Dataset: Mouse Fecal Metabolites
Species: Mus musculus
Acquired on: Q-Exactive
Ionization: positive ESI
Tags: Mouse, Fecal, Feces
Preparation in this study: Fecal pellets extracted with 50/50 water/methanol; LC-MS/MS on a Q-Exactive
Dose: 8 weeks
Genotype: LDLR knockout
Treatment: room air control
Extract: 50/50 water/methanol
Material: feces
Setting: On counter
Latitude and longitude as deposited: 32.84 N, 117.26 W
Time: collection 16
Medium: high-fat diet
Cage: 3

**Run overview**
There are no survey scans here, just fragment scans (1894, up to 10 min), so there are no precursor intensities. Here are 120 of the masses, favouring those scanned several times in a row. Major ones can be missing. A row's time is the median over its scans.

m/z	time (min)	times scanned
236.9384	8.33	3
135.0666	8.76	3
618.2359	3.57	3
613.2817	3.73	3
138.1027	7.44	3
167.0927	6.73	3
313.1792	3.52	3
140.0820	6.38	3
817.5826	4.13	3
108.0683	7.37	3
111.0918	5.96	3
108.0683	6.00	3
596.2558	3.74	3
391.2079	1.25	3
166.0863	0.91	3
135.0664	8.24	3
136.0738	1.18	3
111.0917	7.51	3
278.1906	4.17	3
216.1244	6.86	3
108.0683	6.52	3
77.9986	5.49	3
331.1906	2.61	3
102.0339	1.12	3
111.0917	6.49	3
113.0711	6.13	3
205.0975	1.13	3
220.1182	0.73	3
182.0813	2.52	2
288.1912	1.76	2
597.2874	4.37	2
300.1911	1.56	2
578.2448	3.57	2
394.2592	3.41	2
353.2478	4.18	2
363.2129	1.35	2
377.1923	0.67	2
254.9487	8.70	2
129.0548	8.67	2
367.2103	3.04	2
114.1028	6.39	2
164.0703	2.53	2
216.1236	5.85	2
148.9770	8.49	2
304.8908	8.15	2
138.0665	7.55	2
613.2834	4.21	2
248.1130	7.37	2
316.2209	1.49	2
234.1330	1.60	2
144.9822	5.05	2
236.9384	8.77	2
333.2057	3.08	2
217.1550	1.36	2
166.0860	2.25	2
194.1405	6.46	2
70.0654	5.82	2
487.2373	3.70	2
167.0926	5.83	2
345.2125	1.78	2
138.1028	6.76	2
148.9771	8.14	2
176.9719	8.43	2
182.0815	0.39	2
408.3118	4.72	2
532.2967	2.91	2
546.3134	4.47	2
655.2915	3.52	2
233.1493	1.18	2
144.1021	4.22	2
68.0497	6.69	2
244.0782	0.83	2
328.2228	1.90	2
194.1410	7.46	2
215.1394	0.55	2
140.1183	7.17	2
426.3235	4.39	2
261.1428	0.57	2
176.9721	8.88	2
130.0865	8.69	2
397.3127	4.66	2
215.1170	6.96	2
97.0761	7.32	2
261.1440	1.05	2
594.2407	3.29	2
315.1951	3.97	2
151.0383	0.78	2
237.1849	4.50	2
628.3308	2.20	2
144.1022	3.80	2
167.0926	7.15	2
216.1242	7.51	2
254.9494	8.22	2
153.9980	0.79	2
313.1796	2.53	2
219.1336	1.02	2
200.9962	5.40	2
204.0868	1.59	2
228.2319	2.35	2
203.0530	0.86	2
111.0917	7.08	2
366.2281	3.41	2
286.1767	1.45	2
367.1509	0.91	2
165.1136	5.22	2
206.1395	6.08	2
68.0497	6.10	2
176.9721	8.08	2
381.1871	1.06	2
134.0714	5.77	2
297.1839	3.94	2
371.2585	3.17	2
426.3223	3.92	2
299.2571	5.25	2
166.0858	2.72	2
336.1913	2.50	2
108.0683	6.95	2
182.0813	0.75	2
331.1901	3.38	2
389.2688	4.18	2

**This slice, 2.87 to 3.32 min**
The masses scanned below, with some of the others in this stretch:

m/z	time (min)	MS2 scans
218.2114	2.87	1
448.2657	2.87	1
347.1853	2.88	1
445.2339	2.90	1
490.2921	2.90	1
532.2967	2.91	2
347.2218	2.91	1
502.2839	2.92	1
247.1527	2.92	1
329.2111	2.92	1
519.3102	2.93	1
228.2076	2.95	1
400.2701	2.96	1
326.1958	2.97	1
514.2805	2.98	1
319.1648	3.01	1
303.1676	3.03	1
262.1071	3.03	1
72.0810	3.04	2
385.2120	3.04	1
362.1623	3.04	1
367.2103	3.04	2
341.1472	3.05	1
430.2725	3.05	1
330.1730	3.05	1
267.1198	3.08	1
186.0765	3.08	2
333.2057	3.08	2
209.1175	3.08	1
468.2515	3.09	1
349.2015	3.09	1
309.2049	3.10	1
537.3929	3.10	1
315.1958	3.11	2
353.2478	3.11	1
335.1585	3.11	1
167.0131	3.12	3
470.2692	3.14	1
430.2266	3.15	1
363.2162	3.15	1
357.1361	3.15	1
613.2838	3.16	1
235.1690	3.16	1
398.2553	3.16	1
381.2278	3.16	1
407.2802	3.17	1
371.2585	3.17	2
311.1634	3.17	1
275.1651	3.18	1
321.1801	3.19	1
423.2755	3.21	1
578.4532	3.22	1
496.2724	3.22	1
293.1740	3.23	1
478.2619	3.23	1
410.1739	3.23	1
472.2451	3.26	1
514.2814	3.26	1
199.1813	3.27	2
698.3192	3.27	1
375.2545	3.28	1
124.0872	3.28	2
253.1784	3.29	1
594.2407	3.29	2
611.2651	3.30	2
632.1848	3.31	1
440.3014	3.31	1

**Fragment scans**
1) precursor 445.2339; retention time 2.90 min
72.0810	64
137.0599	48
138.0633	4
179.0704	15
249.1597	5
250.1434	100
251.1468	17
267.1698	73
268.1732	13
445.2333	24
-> Tentatively JBIR-94, COc1cc(CCC(=O)NCCCCNC(=O)CCc2ccc(O)c(OC)c2)ccc1O (C24H32N2O6, [M+H]+). (p = 0.70). Likely class: Phenols.
Fragment ions:
445.2333 precursor
267.1698 C14H23N2O3+
250.1434 C14H20NO3+
249.1597 C14H21N2O2+
179.0704 C10H11O3+
137.0599 C8H9O2+
72.0810 C4H10N+
Chance of each structure for C24H32N2O6 [M+H]+:
JBIR-94, COc1cc(CCC(=O)NCCCCNC(=O)CCc2ccc(O)c(OC)c2)ccc1O (0.70)
something else (0.30)

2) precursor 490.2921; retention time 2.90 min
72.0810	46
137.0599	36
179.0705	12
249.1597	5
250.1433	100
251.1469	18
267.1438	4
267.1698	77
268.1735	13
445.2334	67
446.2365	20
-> Tentative composition C26H40N3O6+. (p = 0.55).
Fragment ions:
445.2334 C24H33N2O6+ loss of C2H7N
267.1698 C14H23N2O3+
250.1433 C14H20NO3+
249.1597 C14H21N2O2+
179.0705 C10H11O3+
137.0599 C8H9O2+
72.0810 C4H10N+

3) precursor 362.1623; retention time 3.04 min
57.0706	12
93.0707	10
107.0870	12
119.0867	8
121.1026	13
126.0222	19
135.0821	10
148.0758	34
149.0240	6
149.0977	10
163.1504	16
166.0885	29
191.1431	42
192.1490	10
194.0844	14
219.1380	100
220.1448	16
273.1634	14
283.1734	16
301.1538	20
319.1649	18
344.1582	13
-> Tentative composition C16H28NO6S+. Another ion of the same compound would help confirm this. (p = 0.53).
Fragment ions:
301.1538 C14H23NO6+•
220.1448 C14H20O2+•
219.1380 C14H19O2+
194.0844 C7H16NO3S+
191.1431 C13H19O+
149.0240 C8H5O3+
148.0758 C9H10NO+
126.0222 C2H8NO3S+
119.0867 C9H11+
93.0707 C7H9+
57.0706 C4H9+

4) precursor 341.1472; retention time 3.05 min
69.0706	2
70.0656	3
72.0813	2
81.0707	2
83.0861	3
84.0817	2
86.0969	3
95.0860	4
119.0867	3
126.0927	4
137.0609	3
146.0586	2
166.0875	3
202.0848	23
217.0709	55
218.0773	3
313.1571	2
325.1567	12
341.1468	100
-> Tentative composition C17H22N2NaO4+. A better scan would help confirm this. (p = 0.76).
Fragment ions:
341.1468 precursor
217.0709 C10H12NNaO3+•
202.0848 C10H13NNaO2+
166.0875 C9H12NO2+
146.0586 C7H9NNaO+
137.0609 C8H9O2+
119.0867 C9H11+
95.0860 C7H11+
86.0969 C5H12N+
84.0817 C5H10N+
83.0861 C6H11+
81.0707 C6H9+
72.0813 C4H10N+
70.0656 C4H8N+
69.0706 C5H9+

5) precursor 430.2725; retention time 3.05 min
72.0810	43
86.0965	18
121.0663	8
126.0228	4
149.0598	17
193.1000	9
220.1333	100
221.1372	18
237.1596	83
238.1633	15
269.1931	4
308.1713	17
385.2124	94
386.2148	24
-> By mass alone: 86.0965 C5H12N+, 72.0810 C4H10N+. No confident formula. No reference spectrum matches.

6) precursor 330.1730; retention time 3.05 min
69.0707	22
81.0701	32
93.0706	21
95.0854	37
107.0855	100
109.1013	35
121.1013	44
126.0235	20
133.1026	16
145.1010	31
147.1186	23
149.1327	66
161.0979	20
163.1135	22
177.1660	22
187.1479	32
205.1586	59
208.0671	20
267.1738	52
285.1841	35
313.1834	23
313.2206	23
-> Tentative composition C16H28NO4S+. A better scan would help confirm this. (p = 0.76).
Fragment ions:
205.1586 C14H21O+
187.1479 C14H19+
149.1327 C11H17+
145.1010 C11H13+
121.1013 C9H13+
109.1013 C8H13+
107.0855 C8H11+
95.0854 C7H11+
93.0706 C7H9+
81.0701 C6H9+
69.0707 C5H9+

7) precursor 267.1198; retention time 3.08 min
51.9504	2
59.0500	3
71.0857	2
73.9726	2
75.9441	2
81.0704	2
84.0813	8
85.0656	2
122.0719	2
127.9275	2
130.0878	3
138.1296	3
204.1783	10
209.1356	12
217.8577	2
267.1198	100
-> By mass alone: 85.0656 C5H9O+, 81.0704 C6H9+, 71.0857 C5H11+, 59.0500 C3H7O+. No confident formula. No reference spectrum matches.

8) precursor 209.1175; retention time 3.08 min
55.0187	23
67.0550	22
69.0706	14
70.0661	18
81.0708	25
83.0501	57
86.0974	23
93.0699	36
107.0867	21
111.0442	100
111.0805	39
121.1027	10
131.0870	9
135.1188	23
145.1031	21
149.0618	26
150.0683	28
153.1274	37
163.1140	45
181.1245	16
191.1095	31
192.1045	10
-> By mass alone: 107.0867 C8H11+, 93.0699 C7H9+, 86.0974 C5H12N+, 83.0501 C5H7O+, 81.0708 C6H9+, 70.0661 C4H8N+, 69.0706 C5H9+, 67.0550 C5H7+, 55.0187 C3H3O+. No confident formula. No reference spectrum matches.

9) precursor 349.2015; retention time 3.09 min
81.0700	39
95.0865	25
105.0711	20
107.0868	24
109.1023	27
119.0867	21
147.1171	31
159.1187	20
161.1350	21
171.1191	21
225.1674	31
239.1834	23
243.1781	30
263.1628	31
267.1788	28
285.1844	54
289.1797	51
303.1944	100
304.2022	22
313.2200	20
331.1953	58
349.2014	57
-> Likely formula C20H28O5 ([M+H]+, ion C20H29O5+). (p = 0.86).
Fragment ions:
349.2014 precursor
304.2022 C19H28O3+•
303.1944 C19H27O3+ loss of CH2O2
289.1797 C18H25O3+ loss of C2H4O2
285.1844 C19H25O2+ loss of CH2O2 + H2O
263.1628 C16H23O3+ loss of C4H6O2
147.1171 C11H15+
119.0867 C9H11+
109.1023 C8H13+
107.0868 C8H11+
105.0711 C8H9+
95.0865 C7H11+
81.0700 C6H9+

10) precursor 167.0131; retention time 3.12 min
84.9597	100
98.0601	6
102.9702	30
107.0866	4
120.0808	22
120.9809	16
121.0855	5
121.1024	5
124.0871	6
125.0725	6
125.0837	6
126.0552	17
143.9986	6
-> Likely calcium adduct ion: CaC5H7N2O2+. A better scan would help confirm this. (p = 0.87)

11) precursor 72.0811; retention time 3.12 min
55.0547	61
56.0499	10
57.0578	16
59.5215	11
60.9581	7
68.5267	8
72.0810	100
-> Likely formula C4H9N ([M+H]+, ion C4H10N+). (p = 0.96).
Fragment ions:
72.0810 precursor
56.0499 C3H6N+ loss of CH4
55.0547 C4H7+ loss of NH3
Chance of each structure for C4H9N [M+H]+:
Pyrrolidine, C1CCNC1 (0.12)
2,3-dimethylaziridine, CC1NC1C (0.04)
2,2-dimethylaziridine, CC1(C)CN1 (0.04)
butan-2-imine, CCC(C)=N (0.03)
something else (0.77)

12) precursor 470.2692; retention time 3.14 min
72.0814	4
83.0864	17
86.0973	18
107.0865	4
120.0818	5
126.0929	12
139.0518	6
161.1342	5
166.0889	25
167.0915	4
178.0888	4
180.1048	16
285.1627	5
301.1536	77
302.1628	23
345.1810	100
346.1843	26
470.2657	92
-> By mass alone: 120.0818 C8H10N+, 86.0973 C5H12N+, 83.0864 C6H11+. No confident formula. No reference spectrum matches.

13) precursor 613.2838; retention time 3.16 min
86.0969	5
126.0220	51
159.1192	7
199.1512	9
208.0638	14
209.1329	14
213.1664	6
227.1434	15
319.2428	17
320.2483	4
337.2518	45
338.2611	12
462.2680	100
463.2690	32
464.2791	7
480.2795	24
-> Tentatively 3-Sulfocholyltaurine, CC(CCC(=O)NCCS(=O)(=O)O)C1CCC2C3C(O)CC4CC(OS(=O)(=O)O)CCC4(C)C3CC(O)C12C or a related isomer (C26H45NO10S2, [M+NH4]+). (p = 0.52).
Fragment ions:
338.2611 C24H34O+•
227.1434 C16H19O+
213.1664 C13H25S+
208.0638 C7H14NO4S+
199.1512 C12H23S+
159.1192 C9H19S+
126.0220 C2H8NO3S+
86.0969 C5H12N+
Chance of each structure for C26H45NO10S2 [M+NH4]+:
3-Sulfocholyltaurine, CC(CCC(=O)NCCS(=O)(=O)O)C1CCC2C3C(O)CC4CC(OS(=O)(=O)O)CCC4(C)C3CC(O)C12C (0.28)
CC(CCC(=O)NCCS(=O)(=O)O)C1CCC2C3C(OS(=O)(=O)O)CC4CC(O)CCC4(C)C3CC(O)C12C (0.14)
CC(CCC(=O)NCCS(=O)(=O)O)C1CCC2C3C(O)CC4CC(O)CCC4(C)C3CC(OS(=O)(=O)O)C12C (in silico) (0.03)
something else (0.55)

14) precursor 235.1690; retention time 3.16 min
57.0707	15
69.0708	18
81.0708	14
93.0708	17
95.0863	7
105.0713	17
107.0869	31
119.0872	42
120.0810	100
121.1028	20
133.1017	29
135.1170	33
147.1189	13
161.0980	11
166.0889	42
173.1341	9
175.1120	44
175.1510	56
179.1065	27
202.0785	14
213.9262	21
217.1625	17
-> Mass differences fit C4H8 to 179.1065. By mass alone: 135.1170 C10H15+, 133.1017 C10H13+, 95.0863 C7H11+, 93.0708 C7H9+, 81.0708 C6H9+, 69.0708 C5H9+, 57.0707 C4H9+. No confident formula. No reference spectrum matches.

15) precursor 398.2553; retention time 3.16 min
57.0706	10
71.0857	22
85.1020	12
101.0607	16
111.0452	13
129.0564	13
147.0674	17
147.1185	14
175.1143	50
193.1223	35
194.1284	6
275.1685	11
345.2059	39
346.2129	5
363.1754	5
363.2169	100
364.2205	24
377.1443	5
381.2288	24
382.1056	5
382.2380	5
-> Tentative composition C21H36NO6+. (p = 0.69).
Fragment ions:
381.2288 C21H33O6+ loss of NH3
363.2169 C21H31O5+ loss of H2O + NH3
345.2059 C21H29O4+ loss of 2 H2O + NH3
193.1223 C12H17O2+
111.0452 C6H7O2+
101.0607 C5H9O2+
85.1020 C6H13+
71.0857 C5H11+
57.0706 C4H9+
Chance of each structure for C21H32O6 [M+NH4]+:
1,11-bis(6-oxooxan-3-yl)undecane-4,8-dione, O=C(CCCC(=O)CCCC1CCC(=O)OC1)CCCC1CCC(=O)OC1 (0.08)
1,11-bis(2-oxooxan-3-yl)undecane-4,8-dione, O=C(CCCC(=O)CCCC1CCCOC1=O)CCCC1CCCOC1=O (0.06)
1,11-bis(2-oxooxan-4-yl)undecane-4,8-dione, O=C(CCCC(=O)CCCC1CCOC(=O)C1)CCCC1CCOC(=O)C1 (0.05)
1,11-bis(6-oxooxan-2-yl)undecane-4,8-dione, O=C(CCCC(=O)CCCC1CCCC(=O)O1)CCCC1CCCC(=O)O1 (0.05)
something else (0.76)

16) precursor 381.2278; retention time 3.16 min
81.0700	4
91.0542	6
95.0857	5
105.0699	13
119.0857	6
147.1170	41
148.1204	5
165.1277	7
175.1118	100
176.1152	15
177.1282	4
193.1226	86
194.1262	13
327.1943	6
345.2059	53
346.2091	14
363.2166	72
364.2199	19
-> Likely formula C21H32O6 ([M+H]+, ion C21H33O6+). (p = 0.75).
Fragment ions:
363.2166 C21H31O5+ loss of H2O
345.2059 C21H29O4+ loss of 2 H2O
327.1943 C21H27O3+ loss of 3 H2O
193.1226 C12H17O2+
177.1282 C12H17O+
175.1118 C12H15O+
165.1277 C11H17O+
147.1170 C11H15+
119.0857 C9H11+
105.0699 C8H9+
95.0857 C7H11+
91.0542 C7H7+
81.0700 C6H9+

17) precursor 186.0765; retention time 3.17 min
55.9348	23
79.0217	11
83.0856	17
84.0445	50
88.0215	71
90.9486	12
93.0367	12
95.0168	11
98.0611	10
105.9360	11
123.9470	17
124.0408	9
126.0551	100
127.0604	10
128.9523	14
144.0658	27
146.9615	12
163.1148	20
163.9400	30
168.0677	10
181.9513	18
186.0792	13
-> The ion is C8H12NO4+. Much of the strong signal is not assigned to this ion.

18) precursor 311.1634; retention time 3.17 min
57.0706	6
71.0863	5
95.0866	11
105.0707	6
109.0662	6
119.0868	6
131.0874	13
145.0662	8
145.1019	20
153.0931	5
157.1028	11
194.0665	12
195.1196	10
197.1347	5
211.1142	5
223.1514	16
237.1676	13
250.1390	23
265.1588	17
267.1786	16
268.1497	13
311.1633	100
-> Tentative composition C20H23O3+. A better scan would help confirm this.

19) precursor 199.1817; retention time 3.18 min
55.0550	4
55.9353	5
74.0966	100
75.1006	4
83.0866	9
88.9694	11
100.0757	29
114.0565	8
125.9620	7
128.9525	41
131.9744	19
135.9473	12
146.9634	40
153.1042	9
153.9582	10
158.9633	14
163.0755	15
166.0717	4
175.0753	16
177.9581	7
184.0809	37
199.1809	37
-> Likely formula C11H22N2O ([M+H]+, ion C11H23N2O+). Much of the strong signal is not assigned to this ion.

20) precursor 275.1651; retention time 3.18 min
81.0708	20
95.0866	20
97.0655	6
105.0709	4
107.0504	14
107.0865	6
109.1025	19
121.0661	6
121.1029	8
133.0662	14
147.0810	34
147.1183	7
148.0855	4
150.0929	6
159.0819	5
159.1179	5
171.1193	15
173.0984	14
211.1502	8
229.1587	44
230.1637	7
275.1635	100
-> Likely formula C17H22O3 ([M+H]+, ion C17H23O3+). A better scan would help confirm this. (p = 0.91).
Fragment ions:
275.1635 precursor
229.1587 C16H21O+ loss of CH2O2
159.1179 C12H15+
147.0810 C10H11O+
107.0865 C8H11+
107.0504 C7H7O+
105.0709 C8H9+
97.0655 C6H9O+
95.0866 C7H11+
81.0708 C6H9+
Chance of each structure for C17H22O3 [M+H]+:
Podocarpic acid, CC1(C(=O)O)CCCC2(C)c3cc(O)ccc3CCC12 (0.43)
CC1(C(=O)O)CCCC2(C)C3C=CC(=O)C=C3CCC12 (in silico) (0.03)
something else (0.54)

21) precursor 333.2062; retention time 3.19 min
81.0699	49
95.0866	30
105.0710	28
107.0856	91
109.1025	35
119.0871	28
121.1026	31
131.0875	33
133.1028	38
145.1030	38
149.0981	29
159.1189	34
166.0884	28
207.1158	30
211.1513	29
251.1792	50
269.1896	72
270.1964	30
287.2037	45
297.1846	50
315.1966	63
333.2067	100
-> The ion is C20H29O4+.

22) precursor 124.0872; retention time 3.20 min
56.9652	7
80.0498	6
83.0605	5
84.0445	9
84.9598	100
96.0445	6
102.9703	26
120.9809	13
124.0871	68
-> Tentative composition C6H10N3+. A better scan would help confirm this. Much of the strong signal is not assigned to this ion.

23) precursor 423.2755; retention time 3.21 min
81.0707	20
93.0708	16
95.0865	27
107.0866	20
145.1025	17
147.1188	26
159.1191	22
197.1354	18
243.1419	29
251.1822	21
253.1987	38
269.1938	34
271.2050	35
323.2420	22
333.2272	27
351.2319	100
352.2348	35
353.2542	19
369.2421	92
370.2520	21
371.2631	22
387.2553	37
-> Tentative composition C24H39O6+. (p = 0.70).
Fragment ions:
387.2553 C24H35O4+ loss of 2 H2O
370.2520 C24H34O3+•
369.2421 C24H33O3+ loss of 3 H2O
351.2319 C24H31O2+
333.2272 C17H33O6+ loss of C7H6
323.2420 C16H35O6+
271.2050 C19H27O+
107.0866 C8H11+
95.0865 C7H11+
93.0708 C7H9+
81.0707 C6H9+
Chance of each structure for C24H38O6 [M+H]+:
CC(C=CC(=O)O)C1CCC2C3C(O)C(O)C4CC(O)CCC4(C)C3CC(O)C12C (0.11)
something else (0.89)

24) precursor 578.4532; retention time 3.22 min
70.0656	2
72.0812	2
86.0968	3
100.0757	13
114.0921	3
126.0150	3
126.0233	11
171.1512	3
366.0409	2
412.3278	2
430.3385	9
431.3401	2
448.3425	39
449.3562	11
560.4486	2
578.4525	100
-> Likely formula C33H59N3O5 ([M+H]+, ion C33H60N3O5+). (p = 0.81).
Fragment ions:
578.4525 precursor
449.3562 C30H45N2O+
448.3425 C27H46NO4+
114.0921 C6H12NO+
100.0757 C5H10NO+
86.0968 C5H12N+
72.0812 C4H10N+
70.0656 C4H8N+
Chance of each structure for C33H59N3O5 [M+H]+:
CC(=O)NCCCCNCCCNC(=O)CCC(C)C1CCC2C3C(O)C(O)C4CC(O)CCC4(C)C3CCC12C (0.47)
N-acetyl-spermidine-CA, CC(=O)NCCCCNCCCNC(=O)CCC(C)C1CCC2C3C(O)CC4CC(O)CCC4(C)C3CC(O)C12C (0.04)
something else (0.49)

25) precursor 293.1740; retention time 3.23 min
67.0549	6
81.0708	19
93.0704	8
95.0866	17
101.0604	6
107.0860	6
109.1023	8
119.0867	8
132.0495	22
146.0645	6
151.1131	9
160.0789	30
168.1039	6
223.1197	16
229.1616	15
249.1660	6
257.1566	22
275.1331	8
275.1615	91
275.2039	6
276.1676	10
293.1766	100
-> Likely formula C17H24O4 ([M+H]+, ion C17H25O4+).

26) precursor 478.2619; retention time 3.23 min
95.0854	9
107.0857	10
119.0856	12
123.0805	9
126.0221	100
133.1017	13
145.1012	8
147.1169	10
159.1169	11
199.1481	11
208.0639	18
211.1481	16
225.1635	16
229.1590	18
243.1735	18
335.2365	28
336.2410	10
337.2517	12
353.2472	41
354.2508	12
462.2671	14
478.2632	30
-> Likely formula C26H43NO7S ([M+H-2H2O]+, ion C26H40NO5S+). (p = 0.73).
Fragment ions:
478.2632 precursor
353.2472 C24H33O2+
337.2517 C24H33O+
335.2365 C24H31O+
243.1735 C17H23O+
229.1590 C16H21O+
225.1635 C17H21+
211.1481 C16H19+
208.0639 C7H14NO4S+
199.1481 C15H19+
159.1169 C12H15+
147.1169 C11H15+
145.1012 C11H13+
133.1017 C10H13+
126.0221 C2H8NO3S+
123.0805 C8H11O+
119.0856 C9H11+
107.0857 C8H11+
95.0854 C7H11+
Chance of each structure:
CC(CCC(=O)NCCS(=O)(=O)O)C1CCC2C3C=CC4CC(=O)CCC4(C)C3CC(O)C12C as [M+H-H2O]+ (in silico) (0.07)
CC(CCC(=O)NCCS(=O)(=O)O)C1CCC2=C3CCC4CC(=O)CCC4(C)C3C=CC21C as [M+H]+ (in silico) (0.04)
something else (0.89)

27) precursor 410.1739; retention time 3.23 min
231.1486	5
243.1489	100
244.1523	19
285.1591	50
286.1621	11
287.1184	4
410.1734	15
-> Tentative composition C19H28N3O5S+. (p = 0.58).
Fragment ions:
410.1734 precursor
285.1591 C17H21N2O2+
243.1489 C15H19N2O+
231.1486 C14H19N2O+

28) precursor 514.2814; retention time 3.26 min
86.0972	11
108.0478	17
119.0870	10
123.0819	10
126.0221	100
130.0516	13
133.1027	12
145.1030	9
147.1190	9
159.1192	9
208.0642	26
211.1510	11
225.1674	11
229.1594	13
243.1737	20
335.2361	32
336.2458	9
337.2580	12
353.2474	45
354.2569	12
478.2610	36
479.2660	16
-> Appears at about the same time as scan 26, and the two masses fit one molecule, C26H43NO7S, as [M+H-2H2O]+ there and [M+H]+ here. [M+H]+ of C26H43NO7S; probably CC(CCC(=O)NCCS(=O)(=O)O)C1CCC2C3C(O)CC4CC(=O)CCC4(C)C3CC(O)C12C or a near isomer. (p = 0.72).
Fragment ions:
478.2610 C26H40NO5S+ loss of 2 H2O
353.2474 C24H33O2+
335.2361 C24H31O+
243.1737 C17H23O+
229.1594 C16H21O+
225.1674 C14H25S+
211.1510 C13H23S+
208.0642 C7H14NO4S+
159.1192 C9H19S+
126.0221 C2H8NO3S+
108.0478 C3H10NOS+
86.0972 C5H12N+

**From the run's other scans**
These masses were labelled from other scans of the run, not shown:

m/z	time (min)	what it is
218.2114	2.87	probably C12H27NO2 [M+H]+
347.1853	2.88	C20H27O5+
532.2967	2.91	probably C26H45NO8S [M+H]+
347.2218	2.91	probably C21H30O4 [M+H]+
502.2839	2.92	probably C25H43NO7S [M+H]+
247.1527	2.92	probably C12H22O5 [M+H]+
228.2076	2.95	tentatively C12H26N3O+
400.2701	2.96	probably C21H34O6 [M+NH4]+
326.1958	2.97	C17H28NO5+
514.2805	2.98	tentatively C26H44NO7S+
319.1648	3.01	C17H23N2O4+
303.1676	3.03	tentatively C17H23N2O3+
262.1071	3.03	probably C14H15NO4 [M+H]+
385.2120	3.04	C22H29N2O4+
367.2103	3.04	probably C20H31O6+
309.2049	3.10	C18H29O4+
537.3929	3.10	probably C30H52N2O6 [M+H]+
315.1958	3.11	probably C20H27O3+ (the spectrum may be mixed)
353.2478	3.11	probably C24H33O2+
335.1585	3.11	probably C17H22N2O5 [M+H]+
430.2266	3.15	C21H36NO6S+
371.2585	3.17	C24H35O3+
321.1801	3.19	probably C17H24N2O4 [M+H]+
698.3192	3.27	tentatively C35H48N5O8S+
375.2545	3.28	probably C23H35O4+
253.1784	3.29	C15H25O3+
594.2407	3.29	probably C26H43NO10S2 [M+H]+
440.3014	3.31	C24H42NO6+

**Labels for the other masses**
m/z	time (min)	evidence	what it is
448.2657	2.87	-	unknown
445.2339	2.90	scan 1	tentatively JBIR-94, C24H32N2O6 [M+H]+
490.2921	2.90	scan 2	tentatively C26H40N3O6+
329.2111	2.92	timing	probably [M+H-H2O]+ of the molecule that gives 347.2218 (C21H30O4)
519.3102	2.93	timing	probably [M+NH4]+ of the molecule that gives 502.2839 (C25H43NO7S)
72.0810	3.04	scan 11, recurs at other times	probably C4H9N [M+H]+ (perhaps background, or a peak's tail)
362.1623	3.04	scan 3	tentatively C16H28NO6S+
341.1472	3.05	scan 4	tentatively C17H22N2NaO4+
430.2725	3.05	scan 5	unknown
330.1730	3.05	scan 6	tentatively C16H28NO4S+
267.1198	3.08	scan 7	unknown
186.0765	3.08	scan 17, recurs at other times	probably C8H12NO4+ (the spectrum may be mixed) (perhaps background, or a peak's tail)
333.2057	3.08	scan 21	probably C20H29O4+
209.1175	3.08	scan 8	unknown
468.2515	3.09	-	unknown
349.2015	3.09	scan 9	probably C20H28O5 [M+H]+
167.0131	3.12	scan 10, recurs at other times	probably a calcium adduct ion (perhaps background, or a peak's tail)
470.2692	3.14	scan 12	unknown
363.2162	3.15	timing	probably [M+H-H2O]+ of the molecule that gives 381.2278 (C21H32O6)
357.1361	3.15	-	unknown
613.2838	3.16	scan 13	tentatively 3-Sulfocholyltaurine or an isomer, C26H45NO10S2 [M+NH4]+
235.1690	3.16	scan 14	unknown
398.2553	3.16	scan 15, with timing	probably [M+NH4]+ of the molecule that gives 381.2278 (C21H32O6)
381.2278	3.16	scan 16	probably C21H32O6 [M+H]+
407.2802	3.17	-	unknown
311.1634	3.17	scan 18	tentatively C20H23O3+
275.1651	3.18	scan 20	probably C17H22O3 [M+H]+
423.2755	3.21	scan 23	tentatively C24H39O6+
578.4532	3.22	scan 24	probably C33H59N3O5 [M+H]+
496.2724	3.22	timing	probably [M+H-H2O]+ of the molecule that gives 514.2814 (C26H43NO7S)
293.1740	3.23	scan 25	probably C17H24O4 [M+H]+
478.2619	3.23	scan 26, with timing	probably [M+H-2H2O]+ of the molecule that gives 514.2814 (C26H43NO7S)
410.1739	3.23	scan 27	tentatively C19H28N3O5S+
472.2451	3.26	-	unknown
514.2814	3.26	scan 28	likely CC(CCC(=O)NCCS(=O)(=O)O)C1CCC2C3C(O)CC4CC(=O)CCC4(C)C3CC(O)C12C or an isomer, C26H43NO7S [M+H]+
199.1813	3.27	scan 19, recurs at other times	probably C11H22N2O [M+H]+ (the spectrum may be mixed) (perhaps background, or a peak's tail)
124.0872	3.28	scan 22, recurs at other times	tentatively C6H10N3+ (the spectrum may be mixed) (perhaps background, or a peak's tail)
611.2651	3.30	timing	probably [M+NH4]+ of the molecule that gives 594.2407 (C26H43NO10S2)
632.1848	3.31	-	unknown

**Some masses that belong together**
- At 2.91 min, 2 masses probably come from one molecule, C21H30O4: 347.2218 [M+H]+ and 329.2111 [M+H-H2O]+.
- At 2.92 min, 2 masses probably come from one molecule, C25H43NO7S: 502.2839 [M+H]+ and 519.3102 [M+NH4]+.
- At 3.16 min, 3 masses probably come from one molecule, C21H32O6: 381.2278 [M+H]+, 398.2553 [M+NH4]+ and 363.2162 [M+H-H2O]+.
- At 3.26 min, 3 masses probably come from one molecule, likely CC(CCC(=O)NCCS(=O)(=O)O)C1CCC2C3C(O)CC4CC(=O)CCC4(C)C3CC(O)C12C or an isomer (C26H43NO7S): 514.2814 [M+H]+, 496.2724 [M+H-H2O]+ and 478.2619 [M+H-2H2O]+.
- At 3.29 min, 2 masses probably come from one molecule, C26H43NO10S2: 594.2407 [M+H]+ and 611.2651 [M+NH4]+.